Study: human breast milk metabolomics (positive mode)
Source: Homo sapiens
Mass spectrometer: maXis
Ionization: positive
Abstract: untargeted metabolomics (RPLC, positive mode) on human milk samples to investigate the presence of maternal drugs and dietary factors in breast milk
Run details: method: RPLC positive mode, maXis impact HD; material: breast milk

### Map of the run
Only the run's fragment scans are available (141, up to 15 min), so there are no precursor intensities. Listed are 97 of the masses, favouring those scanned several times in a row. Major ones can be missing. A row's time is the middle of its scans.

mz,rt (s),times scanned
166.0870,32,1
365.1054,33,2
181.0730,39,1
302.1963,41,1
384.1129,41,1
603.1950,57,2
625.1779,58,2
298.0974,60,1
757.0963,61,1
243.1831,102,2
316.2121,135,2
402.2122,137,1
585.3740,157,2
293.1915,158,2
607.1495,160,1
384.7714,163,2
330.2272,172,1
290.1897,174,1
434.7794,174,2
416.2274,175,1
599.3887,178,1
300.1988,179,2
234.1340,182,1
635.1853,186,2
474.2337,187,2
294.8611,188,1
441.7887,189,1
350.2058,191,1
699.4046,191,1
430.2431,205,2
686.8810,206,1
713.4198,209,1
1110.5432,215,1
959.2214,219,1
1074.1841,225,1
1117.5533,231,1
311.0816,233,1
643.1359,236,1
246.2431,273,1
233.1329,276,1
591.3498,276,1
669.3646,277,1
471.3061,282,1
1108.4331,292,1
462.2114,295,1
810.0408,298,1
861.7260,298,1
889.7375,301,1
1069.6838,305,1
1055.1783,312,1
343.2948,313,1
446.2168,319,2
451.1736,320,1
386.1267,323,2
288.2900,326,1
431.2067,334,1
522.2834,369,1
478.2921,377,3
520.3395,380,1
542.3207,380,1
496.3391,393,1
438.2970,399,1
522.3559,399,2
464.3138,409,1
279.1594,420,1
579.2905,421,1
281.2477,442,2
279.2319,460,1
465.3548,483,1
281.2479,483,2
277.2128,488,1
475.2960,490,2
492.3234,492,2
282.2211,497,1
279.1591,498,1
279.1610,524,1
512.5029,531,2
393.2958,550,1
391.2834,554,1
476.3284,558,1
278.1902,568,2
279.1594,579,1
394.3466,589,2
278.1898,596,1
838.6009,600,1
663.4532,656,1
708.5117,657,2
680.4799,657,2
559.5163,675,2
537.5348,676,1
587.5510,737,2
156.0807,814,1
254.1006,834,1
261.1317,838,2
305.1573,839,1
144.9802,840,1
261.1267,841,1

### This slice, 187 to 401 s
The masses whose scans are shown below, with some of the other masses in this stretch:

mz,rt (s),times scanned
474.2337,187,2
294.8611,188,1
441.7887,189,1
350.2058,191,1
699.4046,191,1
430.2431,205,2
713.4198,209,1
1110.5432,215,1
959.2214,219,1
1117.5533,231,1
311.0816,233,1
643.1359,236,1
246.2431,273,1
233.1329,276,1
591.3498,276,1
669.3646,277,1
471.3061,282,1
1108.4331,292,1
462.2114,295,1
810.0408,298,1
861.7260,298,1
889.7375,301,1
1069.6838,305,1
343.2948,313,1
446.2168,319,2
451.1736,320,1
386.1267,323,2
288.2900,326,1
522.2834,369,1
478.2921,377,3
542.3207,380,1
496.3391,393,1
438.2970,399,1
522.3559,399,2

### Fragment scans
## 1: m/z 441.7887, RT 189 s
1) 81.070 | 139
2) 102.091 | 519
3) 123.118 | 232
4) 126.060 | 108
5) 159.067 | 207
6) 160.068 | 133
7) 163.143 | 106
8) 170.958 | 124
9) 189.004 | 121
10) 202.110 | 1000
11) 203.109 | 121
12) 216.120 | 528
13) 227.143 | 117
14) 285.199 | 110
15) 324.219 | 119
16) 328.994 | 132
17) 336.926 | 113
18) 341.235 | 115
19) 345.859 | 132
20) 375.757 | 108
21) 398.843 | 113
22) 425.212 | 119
Low-mass fragments fit 163.143 C7H19N2O2+, 123.118 C9H15+. No formula scored well. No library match.

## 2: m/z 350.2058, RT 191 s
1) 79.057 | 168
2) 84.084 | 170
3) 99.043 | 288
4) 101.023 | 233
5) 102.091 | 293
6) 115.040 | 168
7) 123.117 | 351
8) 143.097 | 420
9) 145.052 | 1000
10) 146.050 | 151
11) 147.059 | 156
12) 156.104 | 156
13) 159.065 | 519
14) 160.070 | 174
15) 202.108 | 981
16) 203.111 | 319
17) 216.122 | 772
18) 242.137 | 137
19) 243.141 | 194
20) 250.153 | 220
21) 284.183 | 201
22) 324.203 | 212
Low-mass fragments fit 156.104 C8H14NO2+. No formula scored well. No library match.

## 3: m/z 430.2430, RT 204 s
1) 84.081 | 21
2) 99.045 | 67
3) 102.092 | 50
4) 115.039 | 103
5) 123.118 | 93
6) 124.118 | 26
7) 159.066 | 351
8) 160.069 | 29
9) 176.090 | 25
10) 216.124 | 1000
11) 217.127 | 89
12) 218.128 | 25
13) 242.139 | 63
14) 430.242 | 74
Likely COC(=O)CCC(=O)OCCN1C(C)(C)CC(OC(=O)CCC(=O)OC)CC1(C)C (C21H35NO8, [M+H]+). (p = 0.78).
Fragment ions: 99.045 C5H7O2+ | 102.092 C5H12NO+ | 115.039 C5H7O3+ (piece *C(=O)CCC(=O)OC) | 123.118 C9H15+ | 159.066 C7H11O4+ (piece *CCOC(=O)CCC(=O)OC) | 216.124 C10H18NO4+ | 242.139 C12H20NO4+ | 430.242 precursor
Chance of each structure for C21H35NO8 [M+H]+: COC(=O)CCC(=O)OCCN1C(C)(C)CC(OC(=O)CCC(=O)OC)CC1(C)C 0.78 | not listed 0.22

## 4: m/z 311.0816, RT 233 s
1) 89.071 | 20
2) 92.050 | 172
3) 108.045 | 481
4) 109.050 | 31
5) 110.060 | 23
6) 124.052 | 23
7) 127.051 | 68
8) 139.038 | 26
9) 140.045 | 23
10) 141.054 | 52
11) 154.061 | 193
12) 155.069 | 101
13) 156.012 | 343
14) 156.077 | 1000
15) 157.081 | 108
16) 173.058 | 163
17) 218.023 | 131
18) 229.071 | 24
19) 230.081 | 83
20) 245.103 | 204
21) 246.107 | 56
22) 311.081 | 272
Likely Sulfadimethoxine, COc1cc(NS(=O)(=O)c2ccc(N)cc2)nc(OC)n1 (C12H14N4O4S, [M+H]+). (p = 0.78). Class: Benzene and substituted derivatives.
Fragment ions: 92.050 C6H6N+ (piece *c1ccc(N)cc1) | 108.045 C6H6NO+ | 127.051 C5H7N2O2+ | 141.054 C7H9O3+ | 154.061 C6H8N3O2+ (piece *Nc1cc(OC)nc(OC)n1) | 156.012 C6H6NO2S+ (piece *S(=O)(=O)c1ccc(N)cc1) | 156.077 C6H10N3O2+ (piece *Nc1cc(OC)nc(OC)n1) | 218.023 C6H8N3O4S+ (piece *S(=O)(=O)Nc1cc(OC)nc(OC)n1) | 245.103 C12H13N4O2+ | 311.081 precursor
Chance of each structure for C12H14N4O4S [M+H]+: Sulfadimethoxine, COc1cc(NS(=O)(=O)c2ccc(N)cc2)nc(OC)n1 0.78 | sulphamoprine, COc1cc(OC)nc(NS(=O)(=O)c2ccc(N)cc2)n1 0.09 | Sulfadoxine, COc1ncnc(NS(=O)(=O)c2ccc(N)cc2)c1OC 0.05 | not listed 0.08

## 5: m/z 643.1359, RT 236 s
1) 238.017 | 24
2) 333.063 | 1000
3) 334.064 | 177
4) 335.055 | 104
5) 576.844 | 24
Elutes with scan 4, and the two masses fit one molecule, C12H14N4O4S, as [M+H]+ there and [2M+Na]+ here. So this ion is probably C24H28N8NaO8S2+.

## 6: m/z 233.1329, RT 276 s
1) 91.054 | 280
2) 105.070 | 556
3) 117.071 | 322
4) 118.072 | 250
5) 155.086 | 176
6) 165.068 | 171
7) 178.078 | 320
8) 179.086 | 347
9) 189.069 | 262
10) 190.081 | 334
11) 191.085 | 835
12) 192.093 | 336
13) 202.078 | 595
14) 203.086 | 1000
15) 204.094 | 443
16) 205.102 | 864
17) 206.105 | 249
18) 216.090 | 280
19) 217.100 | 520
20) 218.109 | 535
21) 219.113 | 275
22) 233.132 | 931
Ion formula probably C18H17+. (p = 0.78).
Fragment ions: 91.054 C7H7+ | 105.070 C8H9+ | 117.071 C9H9+ | 155.086 C12H11+ | 179.086 C14H11+ | 189.069 C15H9+ | 191.085 C15H11+ | 203.086 C16H11+ | 205.102 C16H13+ | 217.100 C17H13+ | 233.132 precursor

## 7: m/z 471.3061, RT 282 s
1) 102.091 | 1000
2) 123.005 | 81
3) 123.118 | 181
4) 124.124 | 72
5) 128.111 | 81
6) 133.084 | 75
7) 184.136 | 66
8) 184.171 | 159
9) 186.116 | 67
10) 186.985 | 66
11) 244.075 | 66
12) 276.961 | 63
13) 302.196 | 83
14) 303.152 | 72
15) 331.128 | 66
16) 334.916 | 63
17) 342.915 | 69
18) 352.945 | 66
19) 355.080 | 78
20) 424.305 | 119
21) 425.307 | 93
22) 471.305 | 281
Ion C24H43N2O7+, likely [M+H]+ of C24H42N2O7; structure open. A better scan would help confirm this. (p = 0.72).
Fragment ions: 102.091 C5H12NO+ | 123.118 C9H15+ | 184.171 C11H22NO+ | 302.196 C15H28NO5+ | 471.305 precursor

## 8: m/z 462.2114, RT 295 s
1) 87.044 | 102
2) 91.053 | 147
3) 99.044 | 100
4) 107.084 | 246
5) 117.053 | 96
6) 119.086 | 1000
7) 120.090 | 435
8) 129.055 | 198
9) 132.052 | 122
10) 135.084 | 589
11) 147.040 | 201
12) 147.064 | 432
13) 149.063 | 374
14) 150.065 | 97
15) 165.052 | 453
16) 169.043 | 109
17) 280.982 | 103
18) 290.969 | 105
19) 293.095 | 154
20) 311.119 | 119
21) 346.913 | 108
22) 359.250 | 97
Low-mass fragments fit 119.086 C9H11+, 87.044 C4H7O2+. No formula scored well. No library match.

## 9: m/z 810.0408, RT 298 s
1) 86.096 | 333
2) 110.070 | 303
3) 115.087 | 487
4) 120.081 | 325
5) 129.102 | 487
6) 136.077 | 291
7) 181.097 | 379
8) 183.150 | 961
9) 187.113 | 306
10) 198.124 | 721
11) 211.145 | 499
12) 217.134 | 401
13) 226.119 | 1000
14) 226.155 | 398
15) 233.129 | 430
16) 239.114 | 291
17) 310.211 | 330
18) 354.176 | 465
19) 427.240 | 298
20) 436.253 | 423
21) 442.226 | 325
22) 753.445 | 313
Low-mass fragments fit 115.087 C5H11N2O+, 86.096 C5H12N+. Commonly read as 86.096 (leucine or isoleucine immonium), though other structures fit. No formula scored well. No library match.

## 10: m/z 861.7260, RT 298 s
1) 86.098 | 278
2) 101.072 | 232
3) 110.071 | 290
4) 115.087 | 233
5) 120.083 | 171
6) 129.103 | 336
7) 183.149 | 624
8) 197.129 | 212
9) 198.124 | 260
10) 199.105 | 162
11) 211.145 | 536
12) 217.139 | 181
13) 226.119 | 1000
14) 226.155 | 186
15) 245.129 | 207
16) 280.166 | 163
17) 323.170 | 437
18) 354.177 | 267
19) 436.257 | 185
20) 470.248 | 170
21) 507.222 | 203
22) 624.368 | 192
Low-mass fragments fit 115.087 C5H11N2O+, 101.072 C4H9N2O+, 86.098 C5H12N+. Commonly read as 86.098 (leucine or isoleucine immonium), though other structures fit. No formula scored well. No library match.

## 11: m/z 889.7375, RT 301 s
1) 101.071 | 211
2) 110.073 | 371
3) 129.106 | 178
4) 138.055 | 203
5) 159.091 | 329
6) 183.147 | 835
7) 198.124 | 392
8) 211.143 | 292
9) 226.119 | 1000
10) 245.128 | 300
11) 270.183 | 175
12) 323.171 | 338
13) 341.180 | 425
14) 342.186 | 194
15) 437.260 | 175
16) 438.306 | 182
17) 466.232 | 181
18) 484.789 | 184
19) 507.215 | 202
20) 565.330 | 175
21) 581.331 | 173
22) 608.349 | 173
Low-mass fragments fit 101.071 C4H9N2O+. No formula scored well. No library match.

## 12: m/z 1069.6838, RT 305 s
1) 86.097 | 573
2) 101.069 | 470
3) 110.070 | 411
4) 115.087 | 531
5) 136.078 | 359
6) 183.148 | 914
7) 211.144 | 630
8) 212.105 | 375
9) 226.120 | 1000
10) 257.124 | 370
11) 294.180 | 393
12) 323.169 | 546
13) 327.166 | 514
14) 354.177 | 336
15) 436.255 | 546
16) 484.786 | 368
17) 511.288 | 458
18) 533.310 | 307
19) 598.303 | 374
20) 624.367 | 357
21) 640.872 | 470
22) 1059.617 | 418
Low-mass fragments fit 115.087 C5H11N2O+, 86.097 C5H12N+. Commonly read as 86.097 (leucine or isoleucine immonium), though other structures fit. No formula scored well. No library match.

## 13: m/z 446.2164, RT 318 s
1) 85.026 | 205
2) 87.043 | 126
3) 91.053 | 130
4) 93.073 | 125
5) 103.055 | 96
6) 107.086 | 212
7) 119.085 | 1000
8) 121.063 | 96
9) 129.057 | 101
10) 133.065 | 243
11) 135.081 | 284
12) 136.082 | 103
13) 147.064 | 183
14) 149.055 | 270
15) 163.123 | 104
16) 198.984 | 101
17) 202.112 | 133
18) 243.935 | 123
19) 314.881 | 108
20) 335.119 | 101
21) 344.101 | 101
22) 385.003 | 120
Ion formula probably C24H32NO7+. (p = 0.81).
Fragment ions: 87.043 C4H7O2+ | 91.053 C7H7+ | 103.055 C8H7+ | 107.086 C8H11+ | 119.085 C9H11+ | 133.065 C9H9O+ | 135.081 C9H11O+ | 147.064 C6H11O4+

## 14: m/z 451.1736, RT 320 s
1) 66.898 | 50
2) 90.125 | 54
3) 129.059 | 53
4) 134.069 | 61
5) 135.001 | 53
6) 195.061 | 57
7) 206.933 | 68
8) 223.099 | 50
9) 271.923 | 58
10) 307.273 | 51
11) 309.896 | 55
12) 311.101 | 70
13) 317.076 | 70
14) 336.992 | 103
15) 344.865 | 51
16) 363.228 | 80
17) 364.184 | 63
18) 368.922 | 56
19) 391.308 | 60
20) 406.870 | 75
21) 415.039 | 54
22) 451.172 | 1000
Ion formula probably C24H28NaO7+. Another ion of the same compound would help confirm this.

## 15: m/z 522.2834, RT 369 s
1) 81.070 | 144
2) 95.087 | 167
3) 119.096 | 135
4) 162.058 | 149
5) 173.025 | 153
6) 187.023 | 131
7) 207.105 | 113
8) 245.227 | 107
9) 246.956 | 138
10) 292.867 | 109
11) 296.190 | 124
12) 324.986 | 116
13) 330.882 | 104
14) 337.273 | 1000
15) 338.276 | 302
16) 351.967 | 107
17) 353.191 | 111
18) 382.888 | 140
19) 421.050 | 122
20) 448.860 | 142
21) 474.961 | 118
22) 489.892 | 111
Tentatively the lipid LPS 18:2 (C24H44NO9P, [M+H]+). A better scan would help confirm this. (p = 0.54).
Fragment ions: 81.070 C6H9+ | 95.087 C7H11+ | 187.023 C7H7O6+ | 245.227 C18H29+ | 337.273 C21H37O3+

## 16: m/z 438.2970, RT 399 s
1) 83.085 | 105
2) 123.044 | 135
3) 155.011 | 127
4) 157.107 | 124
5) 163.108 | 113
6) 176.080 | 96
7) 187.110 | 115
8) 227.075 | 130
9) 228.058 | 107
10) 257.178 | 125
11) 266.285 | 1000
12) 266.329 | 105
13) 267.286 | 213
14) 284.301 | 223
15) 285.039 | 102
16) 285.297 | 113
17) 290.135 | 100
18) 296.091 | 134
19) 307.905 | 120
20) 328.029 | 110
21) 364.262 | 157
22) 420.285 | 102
Composition C21H45NO6P+; not identified further. A better scan would help confirm this.

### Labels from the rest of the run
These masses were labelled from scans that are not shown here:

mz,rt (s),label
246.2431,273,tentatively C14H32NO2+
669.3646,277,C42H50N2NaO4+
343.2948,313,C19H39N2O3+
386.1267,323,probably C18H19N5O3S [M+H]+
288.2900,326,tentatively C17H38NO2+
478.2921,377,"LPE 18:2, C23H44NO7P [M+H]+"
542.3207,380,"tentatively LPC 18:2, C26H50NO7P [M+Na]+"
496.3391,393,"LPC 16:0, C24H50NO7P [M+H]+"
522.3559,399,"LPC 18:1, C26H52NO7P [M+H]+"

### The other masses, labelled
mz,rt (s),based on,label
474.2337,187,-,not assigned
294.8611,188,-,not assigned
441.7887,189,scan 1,not assigned
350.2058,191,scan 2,not assigned
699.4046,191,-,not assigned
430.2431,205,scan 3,"likely COC(=O)CCC(=O)OCCN1C(C)(C)CC(OC(=O)CCC(=O)OC)CC1(C)C, C21H35NO8 [M+H]+, usually a lab contaminant"
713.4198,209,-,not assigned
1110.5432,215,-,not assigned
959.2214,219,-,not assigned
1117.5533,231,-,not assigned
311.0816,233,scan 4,"likely Sulfadimethoxine, C12H14N4O4S [M+H]+, often an added standard"
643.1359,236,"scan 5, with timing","probably [2M+Na]+ of the molecule that gives 311.0816 (likely Sulfadimethoxine), often an added standard"
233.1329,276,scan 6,tentatively C18H17+
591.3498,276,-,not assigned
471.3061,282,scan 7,probably C24H42N2O7 [M+H]+
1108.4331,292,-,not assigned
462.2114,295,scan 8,not assigned
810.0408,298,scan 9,not assigned
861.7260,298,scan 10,not assigned
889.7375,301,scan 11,not assigned
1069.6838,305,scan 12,not assigned
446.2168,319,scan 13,tentatively C24H32NO7+
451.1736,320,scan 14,tentatively C24H28NaO7+
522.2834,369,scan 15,"tentatively LPS 18:2, C24H44NO9P [M+H]+"
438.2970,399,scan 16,probably C21H45NO6P+

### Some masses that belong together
- At 233 s, 2 masses probably come from one molecule, likely Sulfadimethoxine (C12H14N4O4S), often an added standard: 311.0816 [M+H]+ and 643.1359 [2M+Na]+.